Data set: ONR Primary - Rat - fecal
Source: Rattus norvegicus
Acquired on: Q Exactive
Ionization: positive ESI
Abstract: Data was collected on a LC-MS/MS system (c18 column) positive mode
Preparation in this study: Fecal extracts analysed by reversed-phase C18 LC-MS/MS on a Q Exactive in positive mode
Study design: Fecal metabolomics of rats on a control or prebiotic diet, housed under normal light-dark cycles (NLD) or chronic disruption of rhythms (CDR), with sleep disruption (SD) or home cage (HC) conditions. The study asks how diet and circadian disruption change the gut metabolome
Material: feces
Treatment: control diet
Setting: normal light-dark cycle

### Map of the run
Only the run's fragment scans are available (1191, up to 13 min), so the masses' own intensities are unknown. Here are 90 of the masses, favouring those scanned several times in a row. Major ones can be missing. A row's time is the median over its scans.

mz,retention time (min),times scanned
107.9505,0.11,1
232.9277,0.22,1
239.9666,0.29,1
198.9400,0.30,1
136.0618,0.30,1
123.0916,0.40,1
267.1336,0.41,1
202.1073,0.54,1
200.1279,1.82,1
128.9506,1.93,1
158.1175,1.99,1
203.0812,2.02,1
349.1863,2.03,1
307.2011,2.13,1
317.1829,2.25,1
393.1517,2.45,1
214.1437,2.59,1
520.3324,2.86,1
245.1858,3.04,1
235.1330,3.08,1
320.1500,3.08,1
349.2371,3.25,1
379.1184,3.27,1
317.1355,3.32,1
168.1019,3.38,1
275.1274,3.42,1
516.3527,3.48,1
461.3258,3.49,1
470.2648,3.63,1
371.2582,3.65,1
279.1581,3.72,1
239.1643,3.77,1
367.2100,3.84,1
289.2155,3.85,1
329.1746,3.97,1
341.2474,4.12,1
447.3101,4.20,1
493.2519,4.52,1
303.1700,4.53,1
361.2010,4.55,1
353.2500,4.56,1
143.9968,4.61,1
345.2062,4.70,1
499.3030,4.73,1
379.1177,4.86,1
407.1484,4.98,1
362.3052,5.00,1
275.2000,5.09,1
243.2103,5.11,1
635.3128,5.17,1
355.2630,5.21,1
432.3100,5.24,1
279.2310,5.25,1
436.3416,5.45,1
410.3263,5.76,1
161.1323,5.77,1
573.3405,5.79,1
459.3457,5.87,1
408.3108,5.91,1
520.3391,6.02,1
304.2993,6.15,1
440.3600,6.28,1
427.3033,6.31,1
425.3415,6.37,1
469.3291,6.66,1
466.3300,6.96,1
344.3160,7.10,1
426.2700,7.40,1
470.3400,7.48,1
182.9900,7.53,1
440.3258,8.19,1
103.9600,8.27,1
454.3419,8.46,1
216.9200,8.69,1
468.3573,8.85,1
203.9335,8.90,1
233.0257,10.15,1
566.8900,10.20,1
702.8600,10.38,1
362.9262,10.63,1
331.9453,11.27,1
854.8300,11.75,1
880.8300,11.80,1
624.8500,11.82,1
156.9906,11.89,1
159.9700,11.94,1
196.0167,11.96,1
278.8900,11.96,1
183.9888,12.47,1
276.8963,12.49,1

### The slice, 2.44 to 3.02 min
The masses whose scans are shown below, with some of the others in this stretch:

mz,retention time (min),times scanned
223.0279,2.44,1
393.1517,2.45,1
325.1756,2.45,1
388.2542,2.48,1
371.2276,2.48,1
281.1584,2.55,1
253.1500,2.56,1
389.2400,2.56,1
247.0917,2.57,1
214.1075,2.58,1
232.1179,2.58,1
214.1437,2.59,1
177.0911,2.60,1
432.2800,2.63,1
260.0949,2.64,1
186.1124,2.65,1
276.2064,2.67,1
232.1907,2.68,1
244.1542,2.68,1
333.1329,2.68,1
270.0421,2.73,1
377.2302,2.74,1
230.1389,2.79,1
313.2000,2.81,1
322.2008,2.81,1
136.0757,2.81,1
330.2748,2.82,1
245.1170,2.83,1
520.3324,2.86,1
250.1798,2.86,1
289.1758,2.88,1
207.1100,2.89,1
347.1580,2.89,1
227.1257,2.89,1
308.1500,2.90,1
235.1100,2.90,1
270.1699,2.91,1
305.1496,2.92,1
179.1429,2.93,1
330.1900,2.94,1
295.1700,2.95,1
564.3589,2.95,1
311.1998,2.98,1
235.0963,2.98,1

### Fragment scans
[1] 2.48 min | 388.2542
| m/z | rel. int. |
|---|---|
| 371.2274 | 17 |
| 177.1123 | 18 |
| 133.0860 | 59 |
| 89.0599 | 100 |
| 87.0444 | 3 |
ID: Octaethylene glycol, OCCOCCOCCOCCOCCOCCOCCOCCO; C16H34O9, [M+NH4]+. No standard was run. Confidence 0.91. Likely class: Organooxygen compounds.
Peaks: 371.2274 C16H35O9+ (NH3 lost) | 177.1123 C8H17O4+ (piece *CCOCCOCCOCCO) | 133.0860 C6H13O3+ (piece *CCOCCOCCO) | 89.0599 C4H9O2+ (piece *CCOCCO)
Structure candidates for C16H34O9 [M+NH4]+, most likely first: Octaethylene glycol, OCCOCCOCCOCCOCCOCCOCCOCCO, p=91% | none of these, p=9%

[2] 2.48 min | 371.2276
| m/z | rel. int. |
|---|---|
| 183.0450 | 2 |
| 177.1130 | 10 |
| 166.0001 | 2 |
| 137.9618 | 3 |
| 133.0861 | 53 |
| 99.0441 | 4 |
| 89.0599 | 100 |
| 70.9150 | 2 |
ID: Appears at about the same time as scan 1, and the two masses fit one molecule, C16H34O9, as [M+NH4]+ there and [M+H]+ here. That would make the ion C16H35O9+.
Peaks: 177.1130 C8H17O4+ (C8H18O5 lost) | 133.0861 C6H13O3+ | 99.0441 C5H7O2+ | 89.0599 C4H9O2+

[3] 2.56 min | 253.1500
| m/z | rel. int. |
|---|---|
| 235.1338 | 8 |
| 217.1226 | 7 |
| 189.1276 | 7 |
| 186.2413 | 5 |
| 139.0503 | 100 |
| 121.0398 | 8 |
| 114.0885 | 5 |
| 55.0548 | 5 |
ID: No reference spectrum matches. No formula scored well.

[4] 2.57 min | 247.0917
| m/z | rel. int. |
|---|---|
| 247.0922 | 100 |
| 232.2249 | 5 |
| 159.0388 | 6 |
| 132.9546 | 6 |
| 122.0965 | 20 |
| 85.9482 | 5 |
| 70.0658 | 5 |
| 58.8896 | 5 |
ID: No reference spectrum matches. Candidate ion formulas, none certain: C9H15N2O6+, score 0.10. Fragments with one fitting formula: 122.0965 C8H12N+, 70.0658 C4H8N+. Commonly read as 70.0658 (proline immonium), though other structures fit.

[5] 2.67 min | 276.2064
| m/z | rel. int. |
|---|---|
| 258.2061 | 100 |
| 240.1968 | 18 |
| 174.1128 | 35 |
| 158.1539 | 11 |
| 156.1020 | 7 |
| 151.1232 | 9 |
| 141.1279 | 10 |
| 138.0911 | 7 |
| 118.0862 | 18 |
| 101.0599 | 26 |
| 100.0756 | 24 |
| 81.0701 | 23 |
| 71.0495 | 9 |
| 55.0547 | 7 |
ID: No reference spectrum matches. No formula scored well. Fragments with one fitting formula: 151.1232 C9H15N2+, 141.1279 C9H17O+, 81.0701 C6H9+, 71.0495 C4H7O+, 55.0547 C4H7+.

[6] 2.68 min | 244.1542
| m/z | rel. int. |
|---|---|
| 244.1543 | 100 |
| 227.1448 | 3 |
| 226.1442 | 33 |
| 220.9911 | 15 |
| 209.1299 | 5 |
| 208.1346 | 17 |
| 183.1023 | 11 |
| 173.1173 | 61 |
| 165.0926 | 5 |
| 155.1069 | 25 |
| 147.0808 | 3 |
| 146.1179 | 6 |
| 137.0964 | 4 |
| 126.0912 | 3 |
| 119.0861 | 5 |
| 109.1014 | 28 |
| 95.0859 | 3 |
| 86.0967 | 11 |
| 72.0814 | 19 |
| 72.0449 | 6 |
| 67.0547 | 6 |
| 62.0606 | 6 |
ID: Composition C12H22NO4+; not identified further. Confidence 0.99.
Peaks: 244.1543 C12H22NO4+ precursor | 226.1442 C12H20NO3+ (H2O lost) | 183.1023 C10H15O3+ (C2H7NO lost) | 173.1173 C9H17O3+ (C3H5NO lost) | 155.1069 C9H15O2+ (C3H7NO2 lost) | 147.0808 C10H11O+ | 146.1179 C7H16NO2+ (C5H6O2 lost) | 137.0964 C9H13O+ (C3H9NO3 lost) | 126.0912 C7H12NO+ (C5H10O3 lost) | 119.0861 C9H11+ | 109.1014 C8H13+ (C4H9NO4 lost) | 95.0859 C7H11+ (C5H11NO4 lost) | 86.0967 C5H12N+ (C7H10O4 lost) | 72.0814 C4H10N+ (C8H12O4 lost) | 72.0449 C3H6NO+ (C9H16O3 lost) | 67.0547 C5H7+ (C7H15NO4 lost) | 62.0606 C2H8NO+ (C10H14O3 lost)

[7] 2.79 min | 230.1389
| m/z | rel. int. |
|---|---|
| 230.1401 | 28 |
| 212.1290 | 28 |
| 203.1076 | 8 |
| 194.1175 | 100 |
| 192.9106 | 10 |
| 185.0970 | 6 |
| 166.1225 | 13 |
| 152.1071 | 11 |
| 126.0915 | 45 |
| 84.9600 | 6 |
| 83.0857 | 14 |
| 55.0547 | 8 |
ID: Likely formula C11H19NO4 ([M+H]+, ion C11H20NO4+). Confidence 0.83.
Peaks: 230.1401 C11H20NO4+ precursor | 212.1290 C11H18NO3+ (H2O lost) | 194.1175 C11H16NO2+ (2 H2O lost) | 166.1225 C10H16NO+ (CH2O2 + H2O lost) | 152.1071 C9H14NO+ (C2H6O3 lost) | 126.0915 C7H12NO+ (C4H8O3 lost) | 83.0857 C6H11+ (C5H9NO4 lost) | 55.0547 C4H7+ (C7H13NO4 lost)

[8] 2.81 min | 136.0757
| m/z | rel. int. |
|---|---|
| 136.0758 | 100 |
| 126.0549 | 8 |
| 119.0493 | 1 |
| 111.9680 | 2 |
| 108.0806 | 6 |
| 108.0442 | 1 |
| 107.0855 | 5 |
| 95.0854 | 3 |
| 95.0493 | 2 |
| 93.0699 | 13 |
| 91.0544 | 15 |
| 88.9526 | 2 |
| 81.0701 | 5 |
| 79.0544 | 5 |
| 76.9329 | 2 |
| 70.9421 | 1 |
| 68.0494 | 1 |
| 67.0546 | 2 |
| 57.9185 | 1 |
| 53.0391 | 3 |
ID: Composition C8H10NO+; not identified further. Confidence 1.00.
Peaks: 136.0758 C8H10NO+ precursor | 119.0493 C8H7O+ (NH3 lost) | 108.0806 C7H10N+ (CO lost) | 108.0442 C6H6NO+ (C2H4 lost) | 95.0493 C6H7O+ (C2H3N lost) | 93.0699 C7H9+ (HNCO lost) | 91.0544 C7H7+ (CH3NO lost) | 81.0701 C6H9+ (C2HNO lost) | 79.0544 C6H7+ (C2H3NO lost) | 68.0494 C4H6N+ (C4H4O lost) | 67.0546 C5H7+ (C3H3NO lost) | 53.0391 C4H5+ (C4H5NO lost)

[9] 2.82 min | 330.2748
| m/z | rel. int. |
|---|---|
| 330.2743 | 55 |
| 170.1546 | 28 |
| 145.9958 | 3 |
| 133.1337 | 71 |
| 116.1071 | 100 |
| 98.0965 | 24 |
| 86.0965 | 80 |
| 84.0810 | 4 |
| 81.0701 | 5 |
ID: Likely formula C17H35N3O3 ([M+H]+, ion C17H36N3O3+). Confidence 0.98. Likely class: Carboxylic acids and derivatives.
Peaks: 330.2743 C17H36N3O3+ precursor | 170.1546 C10H20NO+ (C7H16N2O2 lost) | 133.1337 C6H17N2O+ (C11H19NO2 lost) | 116.1071 C6H14NO+ | 98.0965 C6H12N+ | 86.0965 C5H12N+ | 84.0810 C5H10N+ | 81.0701 C6H9+

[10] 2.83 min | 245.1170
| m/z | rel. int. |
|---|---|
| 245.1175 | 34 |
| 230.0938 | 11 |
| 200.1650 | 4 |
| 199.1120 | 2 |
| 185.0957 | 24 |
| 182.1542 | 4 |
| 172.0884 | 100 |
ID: Composition C15H17O3+; not identified further. Confidence 0.99.
Peaks: 245.1175 C15H17O3+ precursor | 230.0938 C14H14O3+• | 185.0957 C13H13O+ (C2H4O2 lost) | 172.0884 C12H12O+•

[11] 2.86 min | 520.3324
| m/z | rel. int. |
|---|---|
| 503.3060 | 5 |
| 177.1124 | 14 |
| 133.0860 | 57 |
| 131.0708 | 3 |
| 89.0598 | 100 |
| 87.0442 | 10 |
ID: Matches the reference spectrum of undecaethylene glycol. Formula C22H46O12, ion [M+NH4]+, structure OCCOCCOCCOCCOCCOCCOCCOCCOCCOCCOCCO. (Organic oxygen compounds > Organooxygen compounds).
Peaks: 503.3060 C22H47O12+ (NH3 lost) | 177.1124 C8H17O4+ (piece *CCOCCOCCOCCO) | 133.0860 C6H13O3+ (piece *CCOCCOCCO) | 131.0708 C6H11O3+ | 89.0598 C4H9O2+ (piece *CCOCCO) | 87.0442 C4H7O2+

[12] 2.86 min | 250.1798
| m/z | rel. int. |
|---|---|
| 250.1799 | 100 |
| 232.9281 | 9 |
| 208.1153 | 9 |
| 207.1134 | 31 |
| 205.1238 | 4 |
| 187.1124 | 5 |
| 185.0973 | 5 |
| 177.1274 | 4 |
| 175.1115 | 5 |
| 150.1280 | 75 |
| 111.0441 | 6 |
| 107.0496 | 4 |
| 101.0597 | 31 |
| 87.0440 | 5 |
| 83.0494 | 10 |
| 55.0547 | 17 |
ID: Composition C15H24NO2+; not identified further. Confidence 1.00.
Peaks: 250.1799 C15H24NO2+ precursor | 187.1124 C13H15O+ | 177.1274 C12H17O+ (C3H7NO lost) | 175.1115 C12H15O+ (C3H9NO lost) | 150.1280 C10H16N+ (C5H8O2 lost) | 111.0441 C6H7O2+ (C9H17N lost) | 107.0496 C7H7O+ (C8H17NO lost) | 101.0597 C5H9O2+ (C10H15N lost) | 87.0440 C4H7O2+ (C11H17N lost) | 83.0494 C5H7O+ (C10H17NO lost) | 55.0547 C4H7+ (C11H17NO2 lost)

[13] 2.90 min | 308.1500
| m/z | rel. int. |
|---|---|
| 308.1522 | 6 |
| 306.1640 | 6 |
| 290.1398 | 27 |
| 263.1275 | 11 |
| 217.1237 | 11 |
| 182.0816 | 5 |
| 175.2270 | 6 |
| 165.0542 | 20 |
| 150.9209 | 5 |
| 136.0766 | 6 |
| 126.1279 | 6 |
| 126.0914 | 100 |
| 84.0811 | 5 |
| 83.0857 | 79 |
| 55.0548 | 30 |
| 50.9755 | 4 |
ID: Composition C16H22NO5+; not identified further. Confidence 0.94.
Peaks: 308.1522 C16H22NO5+ precursor | 290.1398 C16H20NO4+ (H2O lost) | 263.1275 C15H19O4+ (CH3NO lost) | 217.1237 C14H17O2+ (C2H5NO3 lost) | 182.0816 C9H12NO3+ (C7H10O2 lost) | 165.0542 C9H9O3+ (C7H13NO2 lost) | 136.0766 C8H10NO+ (C8H12O4 lost) | 126.1279 C8H16N+ (C8H6O5 lost) | 126.0914 C7H12NO+ (C9H10O4 lost) | 84.0811 C5H10N+ | 83.0857 C6H11+ | 55.0548 C4H7+

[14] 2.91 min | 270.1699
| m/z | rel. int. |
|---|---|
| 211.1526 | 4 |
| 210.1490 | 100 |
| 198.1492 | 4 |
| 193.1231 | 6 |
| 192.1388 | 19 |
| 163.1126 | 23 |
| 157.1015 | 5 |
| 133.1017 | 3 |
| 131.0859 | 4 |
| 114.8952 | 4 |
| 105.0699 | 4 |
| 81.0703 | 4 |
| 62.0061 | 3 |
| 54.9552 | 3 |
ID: Best ion formula, uncertain: C14H24NO4+. Confidence 0.78.
Peaks: 210.1490 C12H20NO2+ (C2H4O2 lost) | 193.1231 C12H17O2+ (C2H7NO2 lost) | 192.1388 C12H18NO+ (C2H6O3 lost) | 163.1126 C11H15O+ (C3H9NO3 lost) | 157.1015 C12H13+

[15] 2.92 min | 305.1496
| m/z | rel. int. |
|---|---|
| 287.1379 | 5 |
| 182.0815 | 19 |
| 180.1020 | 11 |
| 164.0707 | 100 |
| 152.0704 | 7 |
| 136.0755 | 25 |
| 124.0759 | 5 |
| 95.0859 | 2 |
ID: Composition C16H21N2O4+; not identified further. Confidence 1.00. Likely class: Pyridines and derivatives.
Peaks: 287.1379 C16H19N2O3+ (H2O lost) | 182.0815 C9H12NO3+ (C7H9NO lost) | 180.1020 C10H14NO2+ (C6H7NO2 lost) | 164.0707 C9H10NO2+ (C7H11NO2 lost) | 152.0704 C8H10NO2+ (C8H11NO2 lost) | 136.0755 C8H10NO+ (C8H11NO3 lost) | 124.0759 C7H10NO+ (C9H11NO3 lost)

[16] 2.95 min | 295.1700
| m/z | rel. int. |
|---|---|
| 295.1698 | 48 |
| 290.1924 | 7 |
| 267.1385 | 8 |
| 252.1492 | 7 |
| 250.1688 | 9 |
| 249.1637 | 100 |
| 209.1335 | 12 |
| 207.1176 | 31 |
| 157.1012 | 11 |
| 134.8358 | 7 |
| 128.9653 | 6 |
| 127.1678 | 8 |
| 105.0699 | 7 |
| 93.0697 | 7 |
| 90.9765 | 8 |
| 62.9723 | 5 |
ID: Composition C20H23O2+; not identified further. Confidence 1.00.
Peaks: 295.1698 C20H23O2+ precursor | 267.1385 C18H19O2+ (C2H4 lost) | 249.1637 C19H21+ (CH2O2 lost) | 209.1335 C16H17+ (C4H6O2 lost) | 207.1176 C16H15+ (C4H8O2 lost) | 157.1012 C12H13+ (C8H10O2 lost) | 105.0699 C8H9+ (C12H14O2 lost) | 93.0697 C7H9+

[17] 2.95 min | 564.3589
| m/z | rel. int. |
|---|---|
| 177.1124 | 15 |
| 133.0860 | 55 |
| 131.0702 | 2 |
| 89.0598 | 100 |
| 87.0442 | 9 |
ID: dodecaethylene glycol, C24H50O13, [M+NH4]+, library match (level 2). SMILES OCCOCCOCCOCCOCCOCCOCCOCCOCCOCCOCCOCCO. Compound class: Organic oxygen compounds > Organooxygen compounds.
Peaks: 177.1124 C8H17O4+ (piece *CCOCCOCCOCCO) | 133.0860 C6H13O3+ (piece *CCOCCOCCO) | 131.0702 C6H11O3+ | 89.0598 C4H9O2+ (piece *CCOCCO) | 87.0442 C4H7O2+

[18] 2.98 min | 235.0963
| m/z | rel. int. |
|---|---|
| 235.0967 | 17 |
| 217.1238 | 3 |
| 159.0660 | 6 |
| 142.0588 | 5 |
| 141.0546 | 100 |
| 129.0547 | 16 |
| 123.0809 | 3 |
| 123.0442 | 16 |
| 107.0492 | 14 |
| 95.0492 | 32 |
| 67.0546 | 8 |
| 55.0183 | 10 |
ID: Composition C13H15O4+; not identified further. Confidence 1.00.
Peaks: 235.0967 C13H15O4+ precursor | 159.0660 C7H11O4+ (C6H4 lost) | 141.0546 C7H9O3+ (C6H6O lost) | 129.0547 C6H9O3+ (C7H6O lost) | 123.0442 C7H7O2+ (C6H8O2 lost) | 107.0492 C7H7O+ (C6H8O3 lost) | 95.0492 C6H7O+ (C7H8O3 lost) | 67.0546 C5H7+ (C8H8O4 lost) | 55.0183 C3H3O+ (C10H12O3 lost)

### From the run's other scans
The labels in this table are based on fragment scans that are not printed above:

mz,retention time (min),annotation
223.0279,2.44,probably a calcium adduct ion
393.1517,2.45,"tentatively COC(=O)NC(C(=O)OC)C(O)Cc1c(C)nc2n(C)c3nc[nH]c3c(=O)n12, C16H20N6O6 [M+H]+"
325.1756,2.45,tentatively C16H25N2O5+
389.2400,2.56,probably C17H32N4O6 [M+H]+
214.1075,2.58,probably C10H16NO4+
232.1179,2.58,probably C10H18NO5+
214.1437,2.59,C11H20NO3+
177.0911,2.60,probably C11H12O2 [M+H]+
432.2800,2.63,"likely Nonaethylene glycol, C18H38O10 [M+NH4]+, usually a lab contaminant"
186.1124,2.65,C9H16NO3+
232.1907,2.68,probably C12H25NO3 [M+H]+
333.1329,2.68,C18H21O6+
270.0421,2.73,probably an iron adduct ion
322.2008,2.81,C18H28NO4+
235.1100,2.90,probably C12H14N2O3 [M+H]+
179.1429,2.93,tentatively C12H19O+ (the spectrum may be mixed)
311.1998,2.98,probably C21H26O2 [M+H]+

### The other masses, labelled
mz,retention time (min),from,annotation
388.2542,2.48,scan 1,"Octaethylene glycol, C16H34O9 [M+NH4]+, usually a lab contaminant"
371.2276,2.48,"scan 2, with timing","probably [M+H]+ of the molecule that gives 388.2542 (Octaethylene glycol), usually a lab contaminant"
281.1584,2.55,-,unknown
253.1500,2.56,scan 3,unknown
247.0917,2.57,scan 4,unknown
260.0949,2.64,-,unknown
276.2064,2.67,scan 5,unknown
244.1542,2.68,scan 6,C12H22NO4+
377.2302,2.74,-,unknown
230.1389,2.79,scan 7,probably C11H19NO4 [M+H]+
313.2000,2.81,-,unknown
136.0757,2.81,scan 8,C8H10NO+
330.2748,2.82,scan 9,probably C17H35N3O3 [M+H]+
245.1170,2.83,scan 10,C15H17O3+
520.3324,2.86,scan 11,"putatively undecaethylene glycol, C22H46O12 [M+NH4]+, usually a lab contaminant"
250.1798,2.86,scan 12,C15H24NO2+
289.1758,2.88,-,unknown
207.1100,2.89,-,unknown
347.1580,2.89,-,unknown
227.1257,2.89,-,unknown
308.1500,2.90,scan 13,C16H22NO5+
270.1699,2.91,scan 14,tentatively C14H24NO4+
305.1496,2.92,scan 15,C16H21N2O4+
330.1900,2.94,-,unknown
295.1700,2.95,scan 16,C20H23O2+
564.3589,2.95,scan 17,"putatively dodecaethylene glycol, C24H50O13 [M+NH4]+, usually a lab contaminant"
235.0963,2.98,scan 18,C13H15O4+

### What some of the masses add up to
- At 2.48 min, 2 masses probably come from one molecule, Octaethylene glycol (C16H34O9), usually a lab contaminant: 388.2542 [M+NH4]+ and 371.2276 [M+H]+.